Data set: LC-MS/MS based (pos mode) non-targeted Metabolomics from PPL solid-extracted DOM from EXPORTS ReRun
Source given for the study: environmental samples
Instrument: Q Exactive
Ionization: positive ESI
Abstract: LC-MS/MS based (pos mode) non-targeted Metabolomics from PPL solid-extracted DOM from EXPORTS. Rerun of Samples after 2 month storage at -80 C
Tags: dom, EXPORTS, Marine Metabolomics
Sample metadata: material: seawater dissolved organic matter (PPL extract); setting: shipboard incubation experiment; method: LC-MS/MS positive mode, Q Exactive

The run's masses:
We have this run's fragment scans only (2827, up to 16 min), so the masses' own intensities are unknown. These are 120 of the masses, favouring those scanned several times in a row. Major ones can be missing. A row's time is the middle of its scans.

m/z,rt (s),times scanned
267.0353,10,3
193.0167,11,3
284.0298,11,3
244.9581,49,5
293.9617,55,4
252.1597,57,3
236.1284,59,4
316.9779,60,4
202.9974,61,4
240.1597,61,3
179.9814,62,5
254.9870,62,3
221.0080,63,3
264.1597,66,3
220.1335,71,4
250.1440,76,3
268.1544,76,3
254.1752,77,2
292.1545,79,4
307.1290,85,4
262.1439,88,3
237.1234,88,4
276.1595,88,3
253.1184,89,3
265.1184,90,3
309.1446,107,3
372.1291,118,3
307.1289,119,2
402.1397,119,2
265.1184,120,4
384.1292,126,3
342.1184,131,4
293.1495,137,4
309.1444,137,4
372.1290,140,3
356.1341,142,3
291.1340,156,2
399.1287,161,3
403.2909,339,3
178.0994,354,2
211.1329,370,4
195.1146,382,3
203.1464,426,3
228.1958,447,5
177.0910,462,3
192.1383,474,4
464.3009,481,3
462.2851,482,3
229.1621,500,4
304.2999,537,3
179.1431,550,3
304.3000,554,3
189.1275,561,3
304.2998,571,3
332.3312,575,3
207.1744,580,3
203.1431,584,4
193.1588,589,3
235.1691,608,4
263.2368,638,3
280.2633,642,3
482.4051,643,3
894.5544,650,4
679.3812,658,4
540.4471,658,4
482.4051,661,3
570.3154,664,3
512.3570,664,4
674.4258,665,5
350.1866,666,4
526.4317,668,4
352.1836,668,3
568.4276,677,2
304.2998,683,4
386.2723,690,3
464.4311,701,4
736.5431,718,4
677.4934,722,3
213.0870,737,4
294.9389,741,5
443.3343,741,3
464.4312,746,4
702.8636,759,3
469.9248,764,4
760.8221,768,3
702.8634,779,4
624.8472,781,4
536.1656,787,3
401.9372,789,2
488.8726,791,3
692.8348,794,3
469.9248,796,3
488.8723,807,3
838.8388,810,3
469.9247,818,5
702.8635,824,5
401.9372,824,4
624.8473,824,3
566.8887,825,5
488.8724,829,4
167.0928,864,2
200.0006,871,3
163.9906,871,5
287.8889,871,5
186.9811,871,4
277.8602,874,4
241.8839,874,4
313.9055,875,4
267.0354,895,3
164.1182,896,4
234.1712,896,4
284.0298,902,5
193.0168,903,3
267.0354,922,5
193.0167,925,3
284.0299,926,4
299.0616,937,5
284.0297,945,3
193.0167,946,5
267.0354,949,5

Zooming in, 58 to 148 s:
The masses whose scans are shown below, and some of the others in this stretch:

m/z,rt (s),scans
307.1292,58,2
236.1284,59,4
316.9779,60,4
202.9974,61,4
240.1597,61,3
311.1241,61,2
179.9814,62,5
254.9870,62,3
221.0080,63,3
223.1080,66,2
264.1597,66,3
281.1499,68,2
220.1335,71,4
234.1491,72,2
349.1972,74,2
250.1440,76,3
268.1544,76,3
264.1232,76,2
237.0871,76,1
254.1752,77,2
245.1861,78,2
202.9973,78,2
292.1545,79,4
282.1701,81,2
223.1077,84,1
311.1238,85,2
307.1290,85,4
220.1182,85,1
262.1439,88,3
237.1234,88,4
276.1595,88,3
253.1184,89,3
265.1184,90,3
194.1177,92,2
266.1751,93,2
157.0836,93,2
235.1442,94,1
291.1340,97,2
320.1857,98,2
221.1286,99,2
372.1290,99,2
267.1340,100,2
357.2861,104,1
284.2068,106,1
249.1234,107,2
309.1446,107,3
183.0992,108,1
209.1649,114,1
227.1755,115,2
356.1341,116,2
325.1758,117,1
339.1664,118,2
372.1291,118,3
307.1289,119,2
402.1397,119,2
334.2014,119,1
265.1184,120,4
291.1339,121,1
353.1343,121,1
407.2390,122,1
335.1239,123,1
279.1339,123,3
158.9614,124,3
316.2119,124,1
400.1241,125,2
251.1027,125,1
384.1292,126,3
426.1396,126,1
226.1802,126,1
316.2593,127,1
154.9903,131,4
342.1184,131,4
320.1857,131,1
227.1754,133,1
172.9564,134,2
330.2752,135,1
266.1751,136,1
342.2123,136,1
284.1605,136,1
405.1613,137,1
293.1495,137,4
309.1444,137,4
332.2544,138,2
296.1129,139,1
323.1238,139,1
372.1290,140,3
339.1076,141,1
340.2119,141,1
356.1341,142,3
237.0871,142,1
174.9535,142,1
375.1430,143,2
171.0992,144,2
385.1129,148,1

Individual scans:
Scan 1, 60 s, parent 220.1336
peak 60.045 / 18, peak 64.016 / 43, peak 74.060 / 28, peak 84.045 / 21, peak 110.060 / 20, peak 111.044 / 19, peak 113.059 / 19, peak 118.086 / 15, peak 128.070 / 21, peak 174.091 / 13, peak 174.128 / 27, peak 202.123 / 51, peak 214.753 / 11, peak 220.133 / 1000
Best ion formula, uncertain: C13H18NO2+.
Peak formulas, by exact mass:
  220.133: C13H18NO2+ precursor
  202.123: C13H16NO+ (loss of H2O)
  174.128: C12H16N+ (loss of CH2O2)
  174.091: C11H12NO+ (loss of C2H6O)
  128.070: C6H10NO2+ (loss of C7H8)
  118.086: C5H12NO2+
  113.059: C6H9O2+
  111.044: C6H7O2+
  110.060: C6H8NO+
  84.045: C4H6NO+
  74.060: C3H8NO+
  60.045: C2H6NO+

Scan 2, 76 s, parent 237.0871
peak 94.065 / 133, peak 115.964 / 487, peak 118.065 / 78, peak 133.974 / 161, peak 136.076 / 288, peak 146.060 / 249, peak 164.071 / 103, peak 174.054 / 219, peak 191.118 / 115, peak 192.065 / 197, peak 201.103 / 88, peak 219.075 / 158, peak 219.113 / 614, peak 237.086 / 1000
Best ion formula, uncertain: C11H13N2O4+.

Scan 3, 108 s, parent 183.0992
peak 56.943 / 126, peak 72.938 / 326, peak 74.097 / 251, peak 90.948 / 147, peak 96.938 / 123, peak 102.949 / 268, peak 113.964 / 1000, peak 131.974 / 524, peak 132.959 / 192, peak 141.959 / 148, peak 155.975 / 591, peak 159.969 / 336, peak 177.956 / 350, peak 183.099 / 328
Reads as inorganic or metal-containing ion.

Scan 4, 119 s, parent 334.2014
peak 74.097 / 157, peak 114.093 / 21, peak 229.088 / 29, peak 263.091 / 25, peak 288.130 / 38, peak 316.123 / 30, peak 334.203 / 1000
Best ion formula, uncertain: C19H28NO4+.
Peak formulas, by exact mass:
  334.203: C19H28NO4+ precursor
  114.093: C6H12NO+
  74.097: C4H12N+

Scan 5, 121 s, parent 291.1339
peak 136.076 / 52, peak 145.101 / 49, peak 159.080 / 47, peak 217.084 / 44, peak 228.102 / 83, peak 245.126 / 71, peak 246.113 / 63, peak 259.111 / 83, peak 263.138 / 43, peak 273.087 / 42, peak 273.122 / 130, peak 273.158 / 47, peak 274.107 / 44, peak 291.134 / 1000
Best ion formula, uncertain: C15H19N2O4+.
Peak formulas, by exact mass:
  291.134: C15H19N2O4+ precursor
  246.113: C14H16NO3+ (loss of CH3NO)
  228.102: C14H14NO2+ (loss of CH5NO2)
  159.080: C11H11O+
  145.101: C11H13+
  136.076: C8H10NO+

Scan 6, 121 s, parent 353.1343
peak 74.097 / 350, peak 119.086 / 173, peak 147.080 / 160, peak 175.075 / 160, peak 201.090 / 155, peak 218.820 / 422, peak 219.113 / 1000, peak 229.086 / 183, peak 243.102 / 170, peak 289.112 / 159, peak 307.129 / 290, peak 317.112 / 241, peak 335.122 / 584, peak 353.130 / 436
Best ion formula, uncertain: C16H21N2O7+. This scan alone may not settle the call.
Peak formulas, by exact mass:
  307.129: C15H19N2O5+ (loss of CH2O2)
  243.102: C15H15O3+
  229.086: C14H13O3+
  219.113: C12H15N2O2+
  175.075: C11H11O2+
  147.080: C10H11O+
  119.086: C9H11+
  74.097: C4H12N+

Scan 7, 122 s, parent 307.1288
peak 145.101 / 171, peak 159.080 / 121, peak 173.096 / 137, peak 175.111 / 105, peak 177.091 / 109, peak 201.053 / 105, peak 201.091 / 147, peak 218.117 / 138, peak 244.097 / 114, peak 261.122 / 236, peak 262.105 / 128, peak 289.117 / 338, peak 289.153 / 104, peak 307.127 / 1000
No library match. No formula scored well. Fragments with one fitting formula: 145.101 C11H13+.

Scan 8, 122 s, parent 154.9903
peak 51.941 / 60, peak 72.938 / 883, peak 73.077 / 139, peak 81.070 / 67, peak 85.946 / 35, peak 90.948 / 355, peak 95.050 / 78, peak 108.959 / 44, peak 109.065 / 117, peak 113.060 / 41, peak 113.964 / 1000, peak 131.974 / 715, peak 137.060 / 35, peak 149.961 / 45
Reads as inorganic or metal-containing ion.

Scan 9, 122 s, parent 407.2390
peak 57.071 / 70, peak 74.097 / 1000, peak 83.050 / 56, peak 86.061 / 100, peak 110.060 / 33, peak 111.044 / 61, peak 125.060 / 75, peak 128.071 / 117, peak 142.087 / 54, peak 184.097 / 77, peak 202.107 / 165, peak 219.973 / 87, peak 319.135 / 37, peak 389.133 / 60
Best ion formula, uncertain: C18H35N2O8+. Another ion of the same compound would help confirm this.
Peak formulas, by exact mass:
  202.107: C9H16NO4+
  184.097: C9H14NO3+
  142.087: C7H12NO2+
  128.071: C6H10NO2+
  125.060: C7H9O2+
  111.044: C6H7O2+
  86.061: C4H8NO+
  83.050: C5H7O+
  74.097: C4H12N+
  57.071: C4H9+

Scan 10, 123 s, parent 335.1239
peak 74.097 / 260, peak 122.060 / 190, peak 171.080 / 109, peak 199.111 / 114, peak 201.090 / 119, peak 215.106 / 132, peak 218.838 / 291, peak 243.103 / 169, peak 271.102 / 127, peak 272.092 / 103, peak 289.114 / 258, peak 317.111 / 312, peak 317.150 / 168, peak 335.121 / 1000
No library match. No formula scored well. Fragments with one fitting formula: 122.060 C7H8NO+.

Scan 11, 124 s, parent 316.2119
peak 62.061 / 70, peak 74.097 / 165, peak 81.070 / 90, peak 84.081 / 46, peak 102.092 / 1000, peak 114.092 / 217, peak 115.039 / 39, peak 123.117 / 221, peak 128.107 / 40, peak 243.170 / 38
Ion C16H30NO5+, likely [M+H]+ of C16H29NO5; structure open.
Peak formulas, by exact mass:
  123.117: C9H15+
  114.092: C6H12NO+
  102.092: C5H12NO+
  84.081: C5H10N+
  81.070: C6H9+
  74.097: C4H12N+
  62.061: C2H8NO+
Possible structures for C16H29NO5 [M+H]+ (probability):
  COC(=O)CCC(=O)OCCN1C(C)(C)CC(O)CC1(C)C: 0.11
  CC1(C)CC(OC(=O)CCCC(=O)O)CC(C)(C)N1CCO (in silico): 0.03
  COC(=O)CCC(=O)OC1CC(C)(C)N(CCO)C(C)(C)C1 (in silico): 0.03
  not listed: 0.83

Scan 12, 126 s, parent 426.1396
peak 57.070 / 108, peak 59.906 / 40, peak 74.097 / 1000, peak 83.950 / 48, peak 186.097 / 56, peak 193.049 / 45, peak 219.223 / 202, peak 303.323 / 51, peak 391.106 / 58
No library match. No formula scored well. Fragments with one fitting formula: 74.097 C4H12N+, 57.070 C4H9+.

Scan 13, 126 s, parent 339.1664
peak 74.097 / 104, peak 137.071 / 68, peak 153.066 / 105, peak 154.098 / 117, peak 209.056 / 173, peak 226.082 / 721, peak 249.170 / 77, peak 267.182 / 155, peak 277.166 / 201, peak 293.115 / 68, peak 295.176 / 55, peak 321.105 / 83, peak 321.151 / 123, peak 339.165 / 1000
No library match. Candidate ion formulas, none certain: C15H23N4O5+, score 0.74. Top candidate: [M+H]+ of C15H22N4O5. Assuming C15H23N4O5+: fragments: 295.176 C14H23N4O3+, 293.115 C14H17N2O5+, 277.166 C14H21N4O2+, 267.182 C13H23N4O2+, 226.082 C9H12N3O4+, 209.056 C9H9N2O4+, 154.098 C7H12N3O+, 153.066 C7H9N2O2+, 137.071 C7H9N2O+, 74.097 C4H12N+.

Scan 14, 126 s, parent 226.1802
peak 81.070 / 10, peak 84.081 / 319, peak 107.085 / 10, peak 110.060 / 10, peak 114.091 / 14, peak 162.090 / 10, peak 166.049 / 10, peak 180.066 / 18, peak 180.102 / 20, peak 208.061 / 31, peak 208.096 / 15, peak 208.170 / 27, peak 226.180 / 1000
Best ion formula, uncertain: C13H24NO2+.
Peak formulas, by exact mass:
  226.180: C13H24NO2+ precursor
  208.170: C13H22NO+ (loss of H2O)
  114.091: C6H12NO+
  84.081: C5H10N+

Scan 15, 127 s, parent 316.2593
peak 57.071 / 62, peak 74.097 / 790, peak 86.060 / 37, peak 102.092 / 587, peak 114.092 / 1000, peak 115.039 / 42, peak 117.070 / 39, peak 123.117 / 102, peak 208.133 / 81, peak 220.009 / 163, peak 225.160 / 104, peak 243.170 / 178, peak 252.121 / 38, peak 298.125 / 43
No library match. Candidate ion formulas, none certain: C16H34N3O3+, score 0.63. Top candidate: [M+H]+ of C16H33N3O3. Assuming C16H34N3O3+: peaks explained: 243.170 C12H23N2O3+, 123.117 C9H15+, 115.039 C5H7O3+, 114.092 C6H12NO+, 102.092 C5H12NO+, 74.097 C4H12N+, 57.071 C4H9+.

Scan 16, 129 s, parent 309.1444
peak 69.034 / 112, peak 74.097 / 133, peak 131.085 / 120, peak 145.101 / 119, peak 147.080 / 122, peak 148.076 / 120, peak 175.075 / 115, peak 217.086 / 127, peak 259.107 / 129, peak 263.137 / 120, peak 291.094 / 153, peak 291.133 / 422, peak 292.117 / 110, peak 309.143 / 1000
Best ion formula, uncertain: C15H21N2O5+. This scan alone may not settle the call.
Peak formulas, by exact mass:
  309.143: C15H21N2O5+ precursor
  259.107: C14H15N2O3+
  217.086: C13H13O3+ (loss of C2H8N2O2)
  175.075: C11H11O2+
  148.076: C9H10NO+
  147.080: C10H11O+
  145.101: C11H13+
  131.085: C10H11+
  74.097: C4H12N+
  69.034: C4H5O+

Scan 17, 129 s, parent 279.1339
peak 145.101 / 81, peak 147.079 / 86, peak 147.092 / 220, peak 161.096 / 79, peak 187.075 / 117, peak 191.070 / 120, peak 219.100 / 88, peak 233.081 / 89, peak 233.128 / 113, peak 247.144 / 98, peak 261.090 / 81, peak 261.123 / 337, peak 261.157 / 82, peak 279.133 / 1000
Best ion formula, uncertain: C14H19N2O4+.
Peak formulas, by exact mass:
  279.133: C14H19N2O4+ precursor
  233.081: C13H13O4+ (loss of CH6N2)
  191.070: C11H11O3+ (loss of C3H8N2O)
  187.075: C12H11O2+ (loss of C2H8N2O2)
  161.096: C11H13O+
  147.092: C9H11N2+
  145.101: C11H13+
Possible structures for C14H18N2O4 [M+H]+ (probability):
  Moskene, Cc1c([N+](=O)[O-])cc2c(c1[N+](=O)[O-])C(C)(C)CC2(C)C: 0.15
  not listed: 0.85

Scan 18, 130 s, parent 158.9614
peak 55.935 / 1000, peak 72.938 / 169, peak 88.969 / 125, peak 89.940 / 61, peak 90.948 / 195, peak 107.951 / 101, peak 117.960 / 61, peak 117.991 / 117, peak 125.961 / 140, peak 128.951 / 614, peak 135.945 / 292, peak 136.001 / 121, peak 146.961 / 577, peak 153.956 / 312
Reads as salt cluster ion.

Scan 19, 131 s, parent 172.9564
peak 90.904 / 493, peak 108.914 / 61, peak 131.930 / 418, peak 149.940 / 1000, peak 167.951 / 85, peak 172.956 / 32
Reads as inorganic or metal-containing ion.

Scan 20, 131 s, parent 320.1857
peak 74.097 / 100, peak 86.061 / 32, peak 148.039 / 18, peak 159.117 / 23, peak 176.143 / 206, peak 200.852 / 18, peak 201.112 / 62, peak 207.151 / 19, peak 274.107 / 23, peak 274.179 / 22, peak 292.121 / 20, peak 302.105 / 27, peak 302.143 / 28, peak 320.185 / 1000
Best ion formula, uncertain: C18H26NO4+.
Peak formulas, by exact mass:
  320.185: C18H26NO4+ precursor
  176.143: C12H18N+
  159.117: C12H15+
  148.039: C8H6NO2+
  86.061: C4H8NO+
  74.097: C4H12N+

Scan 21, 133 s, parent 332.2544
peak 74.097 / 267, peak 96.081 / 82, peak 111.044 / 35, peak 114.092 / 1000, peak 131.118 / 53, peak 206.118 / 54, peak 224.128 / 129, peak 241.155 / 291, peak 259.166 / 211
Best ion formula, uncertain: C16H34N3O4+.
Peak formulas, by exact mass:
  259.166: C12H23N2O4+ (loss of C4H11N)
  131.118: C6H15N2O+
  114.092: C6H12NO+
  96.081: C6H10N+
  74.097: C4H12N+

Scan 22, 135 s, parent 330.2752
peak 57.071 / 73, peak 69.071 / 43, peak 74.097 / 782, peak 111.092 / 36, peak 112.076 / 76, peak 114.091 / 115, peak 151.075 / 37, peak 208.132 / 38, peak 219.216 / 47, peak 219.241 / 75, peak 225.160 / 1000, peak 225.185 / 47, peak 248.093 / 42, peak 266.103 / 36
Best ion formula, uncertain: C17H36N3O3+. Another ion of the same compound would help confirm this.

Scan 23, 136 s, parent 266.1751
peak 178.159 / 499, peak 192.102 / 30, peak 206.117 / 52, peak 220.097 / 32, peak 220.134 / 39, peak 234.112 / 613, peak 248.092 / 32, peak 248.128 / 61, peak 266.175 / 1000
Ion formula C15H24NO3+; adduct and structure open.

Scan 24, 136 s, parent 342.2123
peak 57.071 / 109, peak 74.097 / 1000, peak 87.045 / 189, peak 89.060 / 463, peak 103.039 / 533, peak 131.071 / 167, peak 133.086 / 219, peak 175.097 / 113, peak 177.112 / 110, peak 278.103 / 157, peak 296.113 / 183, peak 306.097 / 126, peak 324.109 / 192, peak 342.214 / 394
Best ion formula, uncertain: C14H32NO8+.
Peak formulas, by exact mass:
  342.214: C14H32NO8+ precursor
  177.112: C8H17O4+
  175.097: C8H15O4+
  133.086: C6H13O3+
  131.071: C6H11O3+
  103.039: C4H7O3+
  89.060: C4H9O2+
  87.045: C4H7O2+
  57.071: C4H9+

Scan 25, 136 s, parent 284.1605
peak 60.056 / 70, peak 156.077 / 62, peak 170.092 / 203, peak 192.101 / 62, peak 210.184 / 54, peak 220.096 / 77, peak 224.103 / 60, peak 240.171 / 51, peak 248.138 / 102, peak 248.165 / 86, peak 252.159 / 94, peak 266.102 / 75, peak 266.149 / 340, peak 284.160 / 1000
Best ion formula, uncertain: C13H22N3O4+. Another ion of the same compound would help confirm this.

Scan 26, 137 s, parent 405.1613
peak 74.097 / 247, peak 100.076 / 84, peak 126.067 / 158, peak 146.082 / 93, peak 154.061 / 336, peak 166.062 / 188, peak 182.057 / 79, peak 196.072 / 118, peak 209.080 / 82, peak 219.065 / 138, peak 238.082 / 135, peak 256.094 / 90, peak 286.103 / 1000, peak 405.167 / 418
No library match. No formula scored well. Fragments with one fitting formula: 146.082 C6H12NO3+, 126.067 C5H8N3O+, 100.076 C5H10NO+, 74.097 C4H12N+.

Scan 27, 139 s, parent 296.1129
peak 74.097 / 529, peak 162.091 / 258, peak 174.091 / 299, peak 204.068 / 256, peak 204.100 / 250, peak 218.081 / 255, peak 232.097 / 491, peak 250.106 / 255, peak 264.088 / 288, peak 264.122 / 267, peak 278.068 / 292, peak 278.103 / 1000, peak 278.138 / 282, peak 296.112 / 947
Ion C14H18NO6+, likely [M+H]+ of C14H17NO6; structure open.
Peak formulas, by exact mass:
  296.112: C14H18NO6+ precursor
  278.103: C14H16NO5+ (loss of H2O)
  264.088: C13H14NO5+ (loss of CH4O)
  232.097: C13H14NO3+ (loss of CH2O2 + H2O)
  162.091: C10H12NO+
  74.097: C4H12N+
Possible structures for C14H17NO6 [M+H]+ (probability):
  O=C(O)CCC(C(=O)O)N1C(=O)C2C3CCC(C3)C2C1=O: 0.10
  not listed: 0.90

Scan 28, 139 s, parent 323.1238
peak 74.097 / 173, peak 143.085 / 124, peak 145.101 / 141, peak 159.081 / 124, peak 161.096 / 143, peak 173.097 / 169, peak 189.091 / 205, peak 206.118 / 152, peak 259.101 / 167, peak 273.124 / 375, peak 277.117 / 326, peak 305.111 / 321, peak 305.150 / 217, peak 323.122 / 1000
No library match. No formula scored well. Fragments with one fitting formula: 159.081 C11H11O+, 145.101 C11H13+, 143.085 C11H11+, 74.097 C4H12N+.

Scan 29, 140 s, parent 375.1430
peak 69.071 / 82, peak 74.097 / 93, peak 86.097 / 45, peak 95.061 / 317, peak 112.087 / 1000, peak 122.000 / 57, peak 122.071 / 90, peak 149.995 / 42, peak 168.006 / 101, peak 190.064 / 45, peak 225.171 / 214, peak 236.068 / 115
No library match. No formula scored well. Fragments with one fitting formula: 122.071 C6H8N3+, 112.087 C5H10N3+, 95.061 C5H7N2+.

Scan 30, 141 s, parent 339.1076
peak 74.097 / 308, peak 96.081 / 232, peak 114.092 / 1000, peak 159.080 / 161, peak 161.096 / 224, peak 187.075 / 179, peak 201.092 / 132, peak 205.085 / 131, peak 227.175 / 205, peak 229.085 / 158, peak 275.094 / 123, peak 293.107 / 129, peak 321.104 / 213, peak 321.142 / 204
Best ion formula, uncertain: C16H19O8+. Another ion of the same compound would help confirm this.

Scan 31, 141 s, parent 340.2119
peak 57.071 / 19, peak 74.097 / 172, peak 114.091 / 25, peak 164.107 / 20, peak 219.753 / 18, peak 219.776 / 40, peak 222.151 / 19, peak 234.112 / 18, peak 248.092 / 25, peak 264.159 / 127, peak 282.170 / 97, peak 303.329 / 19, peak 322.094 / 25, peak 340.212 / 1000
Best ion formula, uncertain: C18H30NO5+.
Peak formulas, by exact mass:
  340.212: C18H30NO5+ precursor
  282.170: C15H24NO4+ (loss of C3H6O)
  264.159: C15H22NO3+ (loss of C3H8O2)
  164.107: C10H14NO+
  114.091: C6H12NO+
  74.097: C4H12N+
  57.071: C4H9+

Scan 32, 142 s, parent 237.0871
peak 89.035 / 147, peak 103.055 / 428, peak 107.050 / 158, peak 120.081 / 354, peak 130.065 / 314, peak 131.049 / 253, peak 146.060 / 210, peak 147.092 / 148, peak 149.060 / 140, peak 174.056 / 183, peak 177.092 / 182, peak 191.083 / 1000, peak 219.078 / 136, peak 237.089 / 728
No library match. No formula scored well. Precursor loses H2O to 219.078, CH2O2 to 191.083. Fragments with one fitting formula: 147.092 C9H11N2+, 131.049 C9H7O+, 120.081 C8H10N+, 107.050 C7H7O+, 103.055 C8H7+. Commonly read as 120.081 (phenylalanine immonium), though other structures fit.

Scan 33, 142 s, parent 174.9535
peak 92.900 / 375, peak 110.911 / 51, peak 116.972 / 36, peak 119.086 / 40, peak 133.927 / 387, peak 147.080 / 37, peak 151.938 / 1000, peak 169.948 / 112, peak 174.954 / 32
Reads as inorganic or metal-containing ion.

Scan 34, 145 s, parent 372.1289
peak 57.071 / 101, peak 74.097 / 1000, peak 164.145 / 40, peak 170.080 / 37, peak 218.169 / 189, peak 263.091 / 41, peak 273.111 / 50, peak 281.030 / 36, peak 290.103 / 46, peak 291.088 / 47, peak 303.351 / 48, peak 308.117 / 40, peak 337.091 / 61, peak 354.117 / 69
Ion formula C16H22NO9+; adduct and structure open. This scan alone may not settle the call.
Peak formulas, by exact mass:
  291.088: C15H15O6+
  290.103: C15H16NO5+
  263.091: C14H15O5+
  74.097: C4H12N+
  57.071: C4H9+

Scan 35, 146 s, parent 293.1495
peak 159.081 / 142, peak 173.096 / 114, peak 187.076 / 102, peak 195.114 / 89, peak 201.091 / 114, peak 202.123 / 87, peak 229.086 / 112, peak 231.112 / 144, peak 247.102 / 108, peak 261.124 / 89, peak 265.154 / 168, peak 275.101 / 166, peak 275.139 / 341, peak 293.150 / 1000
Ion formula C15H21N2O4+; adduct and structure open.
Peak formulas, by exact mass:
  293.150: C15H21N2O4+ precursor
  261.124: C14H17N2O3+ (loss of CH4O)
  231.112: C13H15N2O2+ (loss of C2H6O2)
  229.086: C14H13O3+
  202.123: C13H16NO+ (loss of C2H5NO3)
  201.091: C13H13O2+ (loss of C2H8N2O2)
  195.114: C10H15N2O2+ (loss of C5H6O2)
  187.076: C12H11O2+
  173.096: C12H13O+
  159.081: C11H11O+
Possible structures for C15H20N2O4 [M+H]+ (probability):
  Epiderstatin, CC1CC(C)C(O)=NC1=CC(=O)CC1CC(=O)N=C(O)C1: 0.09
  Bripiodionen, CC(C)C1OC(=C2C(=O)C(CC(N)=O)N=C2O)C=CC1C: 0.08
  not listed: 0.83

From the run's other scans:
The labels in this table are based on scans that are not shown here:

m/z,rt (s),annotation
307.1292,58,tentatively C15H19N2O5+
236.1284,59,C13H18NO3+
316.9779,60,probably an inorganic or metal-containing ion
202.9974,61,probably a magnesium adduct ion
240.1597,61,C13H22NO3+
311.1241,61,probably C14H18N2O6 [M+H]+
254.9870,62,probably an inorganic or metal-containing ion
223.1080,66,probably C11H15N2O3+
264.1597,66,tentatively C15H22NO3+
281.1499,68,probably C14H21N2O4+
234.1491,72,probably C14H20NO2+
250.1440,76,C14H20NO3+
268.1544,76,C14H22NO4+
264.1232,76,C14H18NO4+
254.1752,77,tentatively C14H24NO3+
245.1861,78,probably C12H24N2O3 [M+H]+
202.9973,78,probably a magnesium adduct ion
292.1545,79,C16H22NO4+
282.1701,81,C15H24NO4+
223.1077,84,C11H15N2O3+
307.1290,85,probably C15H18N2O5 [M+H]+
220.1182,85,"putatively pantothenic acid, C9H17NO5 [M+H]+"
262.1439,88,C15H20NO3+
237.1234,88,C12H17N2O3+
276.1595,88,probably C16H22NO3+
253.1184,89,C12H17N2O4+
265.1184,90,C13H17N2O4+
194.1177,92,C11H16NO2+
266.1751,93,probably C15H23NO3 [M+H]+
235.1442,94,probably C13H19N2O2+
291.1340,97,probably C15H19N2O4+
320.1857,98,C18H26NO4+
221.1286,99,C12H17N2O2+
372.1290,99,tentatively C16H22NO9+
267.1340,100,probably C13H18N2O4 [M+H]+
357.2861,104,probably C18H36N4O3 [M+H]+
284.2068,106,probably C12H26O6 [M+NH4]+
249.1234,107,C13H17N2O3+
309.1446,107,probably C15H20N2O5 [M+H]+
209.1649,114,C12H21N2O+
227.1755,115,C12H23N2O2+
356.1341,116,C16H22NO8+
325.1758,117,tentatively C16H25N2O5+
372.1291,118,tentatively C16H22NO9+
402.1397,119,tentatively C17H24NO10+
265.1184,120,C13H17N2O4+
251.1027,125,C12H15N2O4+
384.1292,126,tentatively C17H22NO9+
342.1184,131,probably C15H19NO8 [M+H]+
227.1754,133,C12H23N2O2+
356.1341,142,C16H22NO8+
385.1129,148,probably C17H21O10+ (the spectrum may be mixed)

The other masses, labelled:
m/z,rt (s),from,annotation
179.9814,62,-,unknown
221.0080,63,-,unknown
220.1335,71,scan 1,tentatively C13H18NO2+
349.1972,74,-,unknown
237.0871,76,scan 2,tentatively C11H13N2O4+
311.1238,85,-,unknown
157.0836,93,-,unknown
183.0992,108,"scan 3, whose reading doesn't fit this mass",unknown
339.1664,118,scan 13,unknown
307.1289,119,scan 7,unknown
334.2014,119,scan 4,tentatively C19H28NO4+
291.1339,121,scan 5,tentatively C15H19N2O4+
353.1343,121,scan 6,tentatively C16H21N2O7+
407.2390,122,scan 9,tentatively C18H35N2O8+
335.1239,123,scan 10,unknown
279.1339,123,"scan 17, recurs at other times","tentatively C14H19N2O4+ (perhaps background, or a peak's tail)"
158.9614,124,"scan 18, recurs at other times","probably a salt cluster ion (perhaps background, or a peak's tail)"
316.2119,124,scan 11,probably C16H29NO5 [M+H]+
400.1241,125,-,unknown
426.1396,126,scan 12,unknown
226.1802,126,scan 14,tentatively C13H24NO2+
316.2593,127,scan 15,unknown
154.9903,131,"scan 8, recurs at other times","probably an inorganic or metal-containing ion (perhaps background, or a peak's tail)"
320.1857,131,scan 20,tentatively C18H26NO4+
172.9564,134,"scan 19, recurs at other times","probably an inorganic or metal-containing ion (perhaps background, or a peak's tail)"
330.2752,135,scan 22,tentatively C17H36N3O3+
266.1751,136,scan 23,probably C15H24NO3+
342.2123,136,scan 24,tentatively C14H32NO8+
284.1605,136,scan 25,tentatively C13H22N3O4+
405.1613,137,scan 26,unknown
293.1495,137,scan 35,C15H21N2O4+
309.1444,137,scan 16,tentatively C15H21N2O5+
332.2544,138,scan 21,tentatively C16H34N3O4+
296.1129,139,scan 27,probably C14H17NO6 [M+H]+
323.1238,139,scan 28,unknown
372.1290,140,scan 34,probably C16H22NO9+
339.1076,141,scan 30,tentatively C16H19O8+
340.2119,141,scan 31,tentatively C18H30NO5+
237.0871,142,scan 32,unknown
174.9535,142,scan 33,probably an inorganic or metal-containing ion
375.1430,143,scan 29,unknown
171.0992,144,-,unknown